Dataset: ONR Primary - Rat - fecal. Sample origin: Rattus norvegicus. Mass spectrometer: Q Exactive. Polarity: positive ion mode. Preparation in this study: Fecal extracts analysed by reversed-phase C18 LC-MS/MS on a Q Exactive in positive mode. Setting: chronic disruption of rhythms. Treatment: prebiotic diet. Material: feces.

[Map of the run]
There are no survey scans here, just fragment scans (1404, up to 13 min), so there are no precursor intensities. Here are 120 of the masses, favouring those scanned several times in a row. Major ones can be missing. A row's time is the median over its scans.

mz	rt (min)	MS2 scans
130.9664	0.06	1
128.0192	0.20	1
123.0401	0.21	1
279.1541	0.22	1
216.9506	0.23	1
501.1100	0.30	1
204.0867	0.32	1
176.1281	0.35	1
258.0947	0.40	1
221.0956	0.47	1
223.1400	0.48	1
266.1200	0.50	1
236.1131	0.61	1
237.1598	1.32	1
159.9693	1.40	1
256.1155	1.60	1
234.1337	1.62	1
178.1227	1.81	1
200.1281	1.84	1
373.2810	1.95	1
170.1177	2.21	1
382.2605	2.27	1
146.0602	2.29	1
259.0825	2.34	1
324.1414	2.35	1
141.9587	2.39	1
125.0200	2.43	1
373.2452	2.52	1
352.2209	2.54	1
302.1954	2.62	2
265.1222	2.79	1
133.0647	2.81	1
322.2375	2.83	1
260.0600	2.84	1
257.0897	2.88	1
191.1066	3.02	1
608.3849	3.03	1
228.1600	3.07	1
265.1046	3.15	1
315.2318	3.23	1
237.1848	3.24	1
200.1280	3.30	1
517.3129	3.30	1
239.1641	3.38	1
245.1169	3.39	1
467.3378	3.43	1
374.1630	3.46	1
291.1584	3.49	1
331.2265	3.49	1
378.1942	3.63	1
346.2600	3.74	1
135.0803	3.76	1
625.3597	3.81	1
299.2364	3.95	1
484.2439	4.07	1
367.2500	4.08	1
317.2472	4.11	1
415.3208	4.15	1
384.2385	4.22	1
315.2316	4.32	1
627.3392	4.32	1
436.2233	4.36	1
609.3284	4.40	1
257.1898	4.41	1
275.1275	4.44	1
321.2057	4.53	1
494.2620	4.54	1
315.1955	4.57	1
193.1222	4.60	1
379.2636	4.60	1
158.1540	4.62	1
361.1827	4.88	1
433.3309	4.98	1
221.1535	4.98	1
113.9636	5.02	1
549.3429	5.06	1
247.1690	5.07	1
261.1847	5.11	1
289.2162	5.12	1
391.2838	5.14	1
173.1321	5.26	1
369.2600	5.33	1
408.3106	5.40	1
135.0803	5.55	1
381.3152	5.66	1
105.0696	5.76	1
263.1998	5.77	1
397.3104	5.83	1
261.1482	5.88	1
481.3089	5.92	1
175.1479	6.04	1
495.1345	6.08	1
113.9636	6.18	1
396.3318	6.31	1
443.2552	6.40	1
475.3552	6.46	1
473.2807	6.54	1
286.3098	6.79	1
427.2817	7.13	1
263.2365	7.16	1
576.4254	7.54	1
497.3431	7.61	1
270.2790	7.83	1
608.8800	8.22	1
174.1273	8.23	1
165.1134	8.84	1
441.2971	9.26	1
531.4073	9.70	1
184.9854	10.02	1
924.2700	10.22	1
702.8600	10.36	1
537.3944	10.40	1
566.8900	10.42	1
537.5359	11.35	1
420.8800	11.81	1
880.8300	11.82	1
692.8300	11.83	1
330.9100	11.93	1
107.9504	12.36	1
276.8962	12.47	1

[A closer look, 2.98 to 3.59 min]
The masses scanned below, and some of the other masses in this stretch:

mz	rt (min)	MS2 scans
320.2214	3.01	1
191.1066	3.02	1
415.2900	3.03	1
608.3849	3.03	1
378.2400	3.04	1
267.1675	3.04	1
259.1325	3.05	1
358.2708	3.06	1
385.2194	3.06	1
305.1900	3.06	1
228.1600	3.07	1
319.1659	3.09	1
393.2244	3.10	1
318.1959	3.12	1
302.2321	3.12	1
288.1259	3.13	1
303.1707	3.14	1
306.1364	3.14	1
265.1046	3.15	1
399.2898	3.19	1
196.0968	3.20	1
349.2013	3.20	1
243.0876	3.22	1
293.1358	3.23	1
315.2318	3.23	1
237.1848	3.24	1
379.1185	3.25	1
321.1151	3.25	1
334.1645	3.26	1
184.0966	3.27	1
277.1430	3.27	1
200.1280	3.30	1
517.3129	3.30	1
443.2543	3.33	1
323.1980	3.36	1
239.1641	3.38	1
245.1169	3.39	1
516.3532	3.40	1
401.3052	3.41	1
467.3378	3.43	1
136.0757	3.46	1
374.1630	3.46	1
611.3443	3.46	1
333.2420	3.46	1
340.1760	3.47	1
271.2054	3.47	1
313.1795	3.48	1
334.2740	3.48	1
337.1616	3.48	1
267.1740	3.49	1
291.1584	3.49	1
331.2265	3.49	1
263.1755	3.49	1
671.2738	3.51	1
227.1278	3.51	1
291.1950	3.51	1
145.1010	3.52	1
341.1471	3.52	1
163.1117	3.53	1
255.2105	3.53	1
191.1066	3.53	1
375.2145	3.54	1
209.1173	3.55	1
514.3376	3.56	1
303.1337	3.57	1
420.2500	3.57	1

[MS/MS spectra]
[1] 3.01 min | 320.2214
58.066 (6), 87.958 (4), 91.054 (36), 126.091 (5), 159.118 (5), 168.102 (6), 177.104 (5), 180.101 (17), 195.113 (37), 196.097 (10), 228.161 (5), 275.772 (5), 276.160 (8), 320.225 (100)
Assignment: Fragments with one fitting formula: 159.118 C12H15+, 91.054 C7H7+, 58.066 C3H8N+. Often a marker: 91.054 (benzyl or tropylium); isomers are possible.

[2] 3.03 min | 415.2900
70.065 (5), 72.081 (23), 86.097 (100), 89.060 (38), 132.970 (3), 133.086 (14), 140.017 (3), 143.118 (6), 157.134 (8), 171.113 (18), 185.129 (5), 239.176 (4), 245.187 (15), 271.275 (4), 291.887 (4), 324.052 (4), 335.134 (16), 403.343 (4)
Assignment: Tentative composition C20H39N4O5+.
Assigned peaks: 70.065 C4H8N+; 72.081 C4H10N+; 86.097 C5H12N+; 143.118 C7H15N2O+; 157.134 C8H17N2O+; 171.113 C8H15N2O2+; 185.129 C9H17N2O2+; 239.176 C13H23N2O2+; 245.187 C12H25N2O3+

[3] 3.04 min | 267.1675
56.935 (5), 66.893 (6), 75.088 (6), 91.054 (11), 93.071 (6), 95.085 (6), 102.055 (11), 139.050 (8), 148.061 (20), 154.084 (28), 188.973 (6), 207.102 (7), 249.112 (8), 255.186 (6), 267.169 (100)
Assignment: C12H24N2NaO3+; most likely C12H24N2O3 as [M+Na]+. No structure assigned. Class: Carboxylic acids and derivatives.
Assigned peaks: 91.054 C7H7+; 93.071 C7H9+; 95.085 C7H11+; 102.055 C4H8NO2+; 154.084 C6H13NNaO2+; 267.169 C12H24N2NaO3+ precursor
Structure candidates for C12H24N2O3 [M+Na]+, most likely first: Leucylleucine, CC(C)CC(N)C(=O)NC(CC(C)C)C(=O)O 13%; not listed 87%

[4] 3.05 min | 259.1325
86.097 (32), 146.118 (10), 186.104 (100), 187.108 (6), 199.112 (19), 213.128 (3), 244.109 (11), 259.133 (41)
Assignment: Precursor loses C2H4O2 to 199.112. Fragments with one fitting formula: 86.097 C5H12N+. Often a marker: 86.097 (leucine or isoleucine immonium); isomers are possible.

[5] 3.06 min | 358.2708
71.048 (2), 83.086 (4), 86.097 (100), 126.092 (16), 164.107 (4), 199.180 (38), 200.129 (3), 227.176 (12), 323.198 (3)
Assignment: C18H36N3O4+; most likely C18H35N3O4 as [M+H]+. No structure assigned.
Assigned peaks: 86.097 C5H12N+; 126.092 C7H12NO+; 164.107 C10H14NO+; 199.180 C11H23N2O+; 227.176 C12H23N2O2+
Structure candidates for C18H35N3O4 [M+H]+, most likely first: Leu-leu-leu, CC(C)CC(N)C(=O)NC(CC(C)C)C(=O)NC(CC(C)C)C(=O)O 15%; Ile-Ile-Ile, CCC(C)C(N)C(=O)NC(C(=O)NC(C(=O)O)C(C)CC)C(C)CC 4%; not listed 81%

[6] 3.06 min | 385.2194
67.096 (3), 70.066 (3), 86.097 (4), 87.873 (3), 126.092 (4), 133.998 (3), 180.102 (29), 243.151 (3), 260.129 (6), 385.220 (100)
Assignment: Fragments with one fitting formula: 126.092 C7H12NO+, 86.097 C5H12N+, 70.066 C4H8N+.

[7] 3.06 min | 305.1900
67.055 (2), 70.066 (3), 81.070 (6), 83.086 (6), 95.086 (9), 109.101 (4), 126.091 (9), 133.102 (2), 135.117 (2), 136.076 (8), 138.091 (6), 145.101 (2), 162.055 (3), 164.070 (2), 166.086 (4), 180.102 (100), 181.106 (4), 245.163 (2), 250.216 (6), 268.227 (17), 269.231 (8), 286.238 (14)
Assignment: Fragments with one fitting formula: 95.086 C7H11+, 83.086 C6H11+, 81.070 C6H9+.

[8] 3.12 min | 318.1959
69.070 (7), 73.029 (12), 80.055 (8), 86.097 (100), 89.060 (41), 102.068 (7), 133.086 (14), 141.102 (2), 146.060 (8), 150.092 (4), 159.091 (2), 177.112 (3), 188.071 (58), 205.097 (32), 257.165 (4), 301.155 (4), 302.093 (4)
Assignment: Fragments with one fitting formula: 89.060 C4H9O2+, 86.097 C5H12N+, 73.029 C3H5O2+, 69.070 C5H9+. Often a marker: 89.060 (polyethylene glycol unit), 86.097 (leucine or isoleucine immonium); isomers are possible.

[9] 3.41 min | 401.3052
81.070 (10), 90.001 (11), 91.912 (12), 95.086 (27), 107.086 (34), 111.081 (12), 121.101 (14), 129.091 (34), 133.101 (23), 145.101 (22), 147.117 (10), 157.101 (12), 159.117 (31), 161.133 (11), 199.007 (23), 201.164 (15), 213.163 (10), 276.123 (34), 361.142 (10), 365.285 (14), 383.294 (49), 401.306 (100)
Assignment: The ion is C26H41O3+. Class: Steroids and steroid derivatives.
Assigned peaks: 81.070 C6H9+; 95.086 C7H11+; 107.086 C8H11+; 111.081 C7H11O+; 121.101 C9H13+; 129.091 C7H13O2+; 133.101 C10H13+; 145.101 C11H13+; 147.117 C11H15+; 157.101 C12H13+; 159.117 C12H15+; 161.133 C12H17+; 201.164 C15H21+; 213.163 C16H21+; 365.285 C26H37O+; 383.294 C26H39O2+; 401.306 C26H41O3+ precursor

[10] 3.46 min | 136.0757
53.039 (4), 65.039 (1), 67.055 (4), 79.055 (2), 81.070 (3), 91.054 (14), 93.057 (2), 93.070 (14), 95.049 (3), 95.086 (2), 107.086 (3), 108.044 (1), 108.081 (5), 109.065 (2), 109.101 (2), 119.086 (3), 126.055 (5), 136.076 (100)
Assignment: The ion is C8H10NO+.
Assigned peaks: 53.039 C4H5+; 67.055 C5H7+; 79.055 C6H7+; 81.070 C6H9+; 91.054 C7H7+; 93.070 C7H9+; 95.049 C6H7O+; 108.044 C6H6NO+; 108.081 C7H10N+; 109.065 C7H9O+; 136.076 C8H10NO+ precursor

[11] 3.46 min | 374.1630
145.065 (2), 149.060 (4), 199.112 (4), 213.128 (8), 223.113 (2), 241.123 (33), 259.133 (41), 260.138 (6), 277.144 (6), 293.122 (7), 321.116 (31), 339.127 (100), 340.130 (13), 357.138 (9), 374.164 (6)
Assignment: The ion is C17H28NO6S+.
Assigned peaks: 213.128 C15H17O+; 241.123 C16H17O2+; 259.133 C16H19O3+; 277.144 C16H21O4+; 293.122 C16H21O3S+; 321.116 C17H21O4S+; 339.127 C17H23O5S+; 357.138 C17H25O6S+; 374.164 C17H28NO6S+ precursor

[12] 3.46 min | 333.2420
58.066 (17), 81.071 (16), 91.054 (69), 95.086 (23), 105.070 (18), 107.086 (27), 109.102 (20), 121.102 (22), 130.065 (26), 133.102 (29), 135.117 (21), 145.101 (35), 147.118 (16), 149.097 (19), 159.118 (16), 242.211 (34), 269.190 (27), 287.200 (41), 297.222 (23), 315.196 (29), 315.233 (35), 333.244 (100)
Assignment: The ion is C21H33O3+.
Assigned peaks: 81.071 C6H9+; 91.054 C7H7+; 95.086 C7H11+; 105.070 C8H9+; 107.086 C8H11+; 109.102 C8H13+; 121.102 C9H13+; 133.102 C10H13+; 135.117 C10H15+; 145.101 C11H13+; 147.118 C11H15+; 149.097 C10H13O+; 159.118 C12H15+; 269.190 C19H25O+; 287.200 C19H27O2+; 297.222 C21H29O+; 315.233 C21H31O2+; 333.244 C21H33O3+ precursor

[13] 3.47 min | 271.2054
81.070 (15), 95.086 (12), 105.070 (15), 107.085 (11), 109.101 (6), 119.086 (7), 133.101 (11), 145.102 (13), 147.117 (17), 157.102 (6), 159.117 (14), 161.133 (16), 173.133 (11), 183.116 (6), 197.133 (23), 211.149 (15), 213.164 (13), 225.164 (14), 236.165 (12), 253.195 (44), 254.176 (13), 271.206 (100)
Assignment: The ion is C19H27O+. Class: Steroids and steroid derivatives. Possibly formed in the source.
Assigned peaks: 81.070 C6H9+; 95.086 C7H11+; 105.070 C8H9+; 107.085 C8H11+; 109.101 C8H13+; 119.086 C9H11+; 133.101 C10H13+; 145.102 C11H13+; 147.117 C11H15+; 157.102 C12H13+; 159.117 C12H15+; 161.133 C12H17+; 173.133 C13H17+; 183.116 C14H15+; 197.133 C15H17+; 211.149 C16H19+; 213.164 C16H21+; 225.164 C17H21+; 253.195 C19H25+; 271.206 C19H27O+ precursor

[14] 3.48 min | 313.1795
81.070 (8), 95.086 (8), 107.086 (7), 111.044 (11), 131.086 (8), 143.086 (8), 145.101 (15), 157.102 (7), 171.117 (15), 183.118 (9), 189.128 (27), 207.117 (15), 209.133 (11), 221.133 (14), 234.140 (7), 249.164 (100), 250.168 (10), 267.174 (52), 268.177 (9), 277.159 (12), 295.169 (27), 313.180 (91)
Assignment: The ion is C20H25O3+.
Assigned peaks: 81.070 C6H9+; 95.086 C7H11+; 107.086 C8H11+; 111.044 C6H7O2+; 131.086 C10H11+; 143.086 C11H11+; 145.101 C11H13+; 157.102 C12H13+; 171.117 C13H15+; 183.118 C14H15+; 189.128 C13H17O+; 207.117 C16H15+; 209.133 C16H17+; 221.133 C17H17+; 249.164 C19H21+; 267.174 C19H23O+; 277.159 C20H21O+; 295.169 C20H23O2+; 313.180 C20H25O3+ precursor

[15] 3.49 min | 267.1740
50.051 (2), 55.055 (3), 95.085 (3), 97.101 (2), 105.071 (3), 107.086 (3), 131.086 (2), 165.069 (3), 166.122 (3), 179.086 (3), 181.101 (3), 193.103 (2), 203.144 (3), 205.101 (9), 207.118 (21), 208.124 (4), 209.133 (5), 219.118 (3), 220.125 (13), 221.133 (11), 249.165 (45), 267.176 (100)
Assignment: The ion is C19H23O+.
Assigned peaks: 55.055 C4H7+; 95.085 C7H11+; 97.101 C7H13+; 105.071 C8H9+; 107.086 C8H11+; 131.086 C10H11+; 165.069 C13H9+; 179.086 C14H11+; 181.101 C14H13+; 203.144 C14H19O+; 205.101 C16H13+; 207.118 C16H15+; 209.133 C16H17+; 219.118 C17H15+; 220.125 C17H16+•; 221.133 C17H17+; 249.165 C19H21+; 267.176 C19H23O+ precursor

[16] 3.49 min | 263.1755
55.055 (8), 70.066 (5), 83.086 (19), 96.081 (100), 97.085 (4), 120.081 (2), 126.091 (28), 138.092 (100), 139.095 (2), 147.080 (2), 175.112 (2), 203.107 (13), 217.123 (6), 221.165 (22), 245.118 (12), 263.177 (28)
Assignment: Tentative composition C15H23N2O2+.
Assigned peaks: 55.055 C4H7+; 70.066 C4H8N+; 83.086 C6H11+; 96.081 C6H10N+; 126.091 C7H12NO+; 138.092 C8H12NO+; 203.107 C13H15O2+; 217.123 C14H17O2+; 221.165 C13H21N2O+; 263.177 C15H23N2O2+ precursor

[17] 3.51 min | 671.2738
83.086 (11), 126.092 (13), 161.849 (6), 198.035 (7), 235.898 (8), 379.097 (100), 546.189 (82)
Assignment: Fragments with one fitting formula: 126.092 C7H12NO+, 83.086 C6H11+.

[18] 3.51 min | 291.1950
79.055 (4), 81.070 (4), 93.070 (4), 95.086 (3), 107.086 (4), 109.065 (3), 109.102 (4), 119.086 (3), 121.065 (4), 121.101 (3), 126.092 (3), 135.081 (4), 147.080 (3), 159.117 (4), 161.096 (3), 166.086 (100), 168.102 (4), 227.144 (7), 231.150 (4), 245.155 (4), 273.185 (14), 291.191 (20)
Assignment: Tentative composition C18H27O3+. Some main peaks are unassigned, so the spectrum may be mixed.

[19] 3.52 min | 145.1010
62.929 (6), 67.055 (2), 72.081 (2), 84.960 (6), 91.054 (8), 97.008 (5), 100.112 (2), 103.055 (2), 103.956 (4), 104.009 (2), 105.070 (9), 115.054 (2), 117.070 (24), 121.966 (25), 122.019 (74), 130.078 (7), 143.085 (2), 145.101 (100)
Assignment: The ion is C11H13+.

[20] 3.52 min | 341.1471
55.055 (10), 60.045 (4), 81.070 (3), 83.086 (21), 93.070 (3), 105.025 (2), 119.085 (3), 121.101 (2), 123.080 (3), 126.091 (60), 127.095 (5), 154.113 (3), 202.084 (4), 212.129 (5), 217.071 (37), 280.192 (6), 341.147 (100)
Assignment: Tentative composition C17H22N2NaO4+. A better scan would help confirm this.
Assigned peaks: 55.055 C4H7+; 60.045 C2H6NO+; 81.070 C6H9+; 83.086 C6H11+; 93.070 C7H9+; 119.085 C9H11+; 126.091 C7H12NO+; 202.084 C10H13NNaO2+; 212.129 C11H18NO3+; 217.071 C10H12NNaO3+•; 341.147 C17H22N2NaO4+ precursor

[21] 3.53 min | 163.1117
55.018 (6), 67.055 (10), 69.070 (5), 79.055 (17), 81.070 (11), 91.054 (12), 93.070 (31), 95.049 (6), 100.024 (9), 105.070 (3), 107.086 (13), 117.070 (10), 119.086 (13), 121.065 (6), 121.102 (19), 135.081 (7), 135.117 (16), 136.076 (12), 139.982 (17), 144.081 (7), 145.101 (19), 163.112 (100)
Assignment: The ion is C11H15O+.
Assigned peaks: 55.018 C3H3O+; 67.055 C5H7+; 69.070 C5H9+; 79.055 C6H7+; 81.070 C6H9+; 91.054 C7H7+; 93.070 C7H9+; 95.049 C6H7O+; 105.070 C8H9+; 107.086 C8H11+; 117.070 C9H9+; 119.086 C9H11+; 121.065 C8H9O+; 121.102 C9H13+; 135.081 C9H11O+; 135.117 C10H15+; 145.101 C11H13+; 163.112 C11H15O+ precursor

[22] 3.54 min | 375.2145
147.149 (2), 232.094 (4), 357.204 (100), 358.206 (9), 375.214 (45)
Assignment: Tentatively Prostaglandin E2, CCCCCC(O)C=CC1C(O)CC(=O)C1CC=CCCCC(=O)O or a related isomer (C20H32O5, [M+Na]+).
Assigned peaks: 357.204 C20H30NaO4+; 375.214 C20H32NaO5+ precursor
Structure candidates for C20H32O5 [M+Na]+, most likely first: Prostaglandin E2, CCCCCC(O)C=CC1C(O)CC(=O)C1CC=CCCCC(=O)O 34%; PGI2, CCCCCC(O)C=CC1C(O)CC2OC(=CCCCC(=O)O)CC21 27%; Prostaglandin H2, CCCCCC(O)C=CC1C2CC(OO2)C1CC=CCCCC(=O)O 8%; not listed 31%

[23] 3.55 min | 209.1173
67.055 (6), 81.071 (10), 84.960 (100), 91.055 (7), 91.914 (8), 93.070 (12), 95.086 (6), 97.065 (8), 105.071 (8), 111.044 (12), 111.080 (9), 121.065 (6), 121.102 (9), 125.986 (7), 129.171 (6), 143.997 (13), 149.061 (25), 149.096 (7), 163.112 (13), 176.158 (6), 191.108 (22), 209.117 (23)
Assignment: The ion is C12H17O3+.

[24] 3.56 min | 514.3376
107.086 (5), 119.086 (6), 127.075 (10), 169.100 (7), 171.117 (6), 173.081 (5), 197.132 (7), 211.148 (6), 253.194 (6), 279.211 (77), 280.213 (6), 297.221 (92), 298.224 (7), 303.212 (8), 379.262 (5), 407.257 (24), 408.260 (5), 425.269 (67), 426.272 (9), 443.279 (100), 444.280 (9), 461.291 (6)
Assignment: C27H48NO8+; most likely C27H44O8 as [M+NH4]+. No structure assigned.
Assigned peaks: 107.086 C8H11+; 119.086 C9H11+; 127.075 C7H11O2+; 169.100 C13H13+; 171.117 C13H15+; 173.081 C8H13O4+; 197.132 C15H17+; 211.148 C16H19+; 279.211 C21H27+; 379.262 C26H35O2+; 425.269 C27H37O4+; 443.279 C27H39O5+; 461.291 C27H41O6+

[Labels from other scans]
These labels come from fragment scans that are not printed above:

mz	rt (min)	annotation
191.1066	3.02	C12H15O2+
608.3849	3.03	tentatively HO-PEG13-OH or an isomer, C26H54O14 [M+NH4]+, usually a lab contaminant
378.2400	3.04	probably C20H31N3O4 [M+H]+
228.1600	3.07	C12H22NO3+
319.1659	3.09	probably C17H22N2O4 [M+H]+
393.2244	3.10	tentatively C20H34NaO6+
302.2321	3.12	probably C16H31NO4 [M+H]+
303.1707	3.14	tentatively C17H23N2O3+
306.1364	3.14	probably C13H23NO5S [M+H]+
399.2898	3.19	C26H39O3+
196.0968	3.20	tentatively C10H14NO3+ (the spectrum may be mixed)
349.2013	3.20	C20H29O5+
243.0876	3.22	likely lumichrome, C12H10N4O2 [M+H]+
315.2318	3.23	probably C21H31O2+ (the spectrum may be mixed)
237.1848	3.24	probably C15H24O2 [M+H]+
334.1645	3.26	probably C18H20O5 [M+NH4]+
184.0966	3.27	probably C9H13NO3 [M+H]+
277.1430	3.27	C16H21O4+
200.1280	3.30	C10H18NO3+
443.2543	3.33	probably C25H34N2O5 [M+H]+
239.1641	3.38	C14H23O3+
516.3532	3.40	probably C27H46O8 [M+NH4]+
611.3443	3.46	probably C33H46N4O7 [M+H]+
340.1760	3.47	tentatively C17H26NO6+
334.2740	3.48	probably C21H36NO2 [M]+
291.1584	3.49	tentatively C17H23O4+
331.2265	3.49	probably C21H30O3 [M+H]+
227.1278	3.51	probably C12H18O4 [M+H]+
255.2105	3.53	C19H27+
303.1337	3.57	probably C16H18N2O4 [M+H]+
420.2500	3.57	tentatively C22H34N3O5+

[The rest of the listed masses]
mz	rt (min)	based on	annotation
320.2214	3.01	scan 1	unassigned
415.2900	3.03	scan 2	tentatively C20H39N4O5+
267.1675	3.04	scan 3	probably C12H24N2O3 [M+Na]+
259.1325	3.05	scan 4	unassigned
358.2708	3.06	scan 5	probably C18H35N3O4 [M+H]+
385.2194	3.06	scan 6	unassigned
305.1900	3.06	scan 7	unassigned
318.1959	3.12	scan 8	unassigned
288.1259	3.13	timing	probably [M+H-H2O]+ of the molecule that gives 306.1364 (C13H23NO5S)
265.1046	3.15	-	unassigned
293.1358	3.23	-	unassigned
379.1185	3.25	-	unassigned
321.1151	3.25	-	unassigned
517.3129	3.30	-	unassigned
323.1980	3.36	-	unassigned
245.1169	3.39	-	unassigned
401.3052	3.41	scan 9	C26H41O3+
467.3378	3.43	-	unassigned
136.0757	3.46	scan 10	C8H10NO+
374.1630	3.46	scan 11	C17H28NO6S+
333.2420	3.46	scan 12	C21H33O3+
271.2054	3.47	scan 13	C19H27O+
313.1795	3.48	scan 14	C20H25O3+
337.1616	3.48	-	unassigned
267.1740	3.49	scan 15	C19H23O+
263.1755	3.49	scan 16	tentatively C15H23N2O2+
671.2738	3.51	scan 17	unassigned
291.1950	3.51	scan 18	tentatively C18H27O3+ (the spectrum may be mixed)
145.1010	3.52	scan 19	probably C11H13+
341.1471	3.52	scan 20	tentatively C17H22N2NaO4+
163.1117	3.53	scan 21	C11H15O+
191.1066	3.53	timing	probably [M+H-2H2O]+ of the molecule that gives 227.1278 (C12H18O4)
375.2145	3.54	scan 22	tentatively Prostaglandin E2 or an isomer, C20H32O5 [M+Na]+
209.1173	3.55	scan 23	probably C12H17O3+
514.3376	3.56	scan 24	probably C27H44O8 [M+NH4]+

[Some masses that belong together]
- At 3.14 min, 2 masses probably come from one molecule, C13H23NO5S: 306.1364 [M+H]+ and 288.1259 [M+H-H2O]+.
- At 3.51 min, 2 masses probably come from one molecule, C12H18O4: 227.1278 [M+H]+ and 191.1066 [M+H-2H2O]+.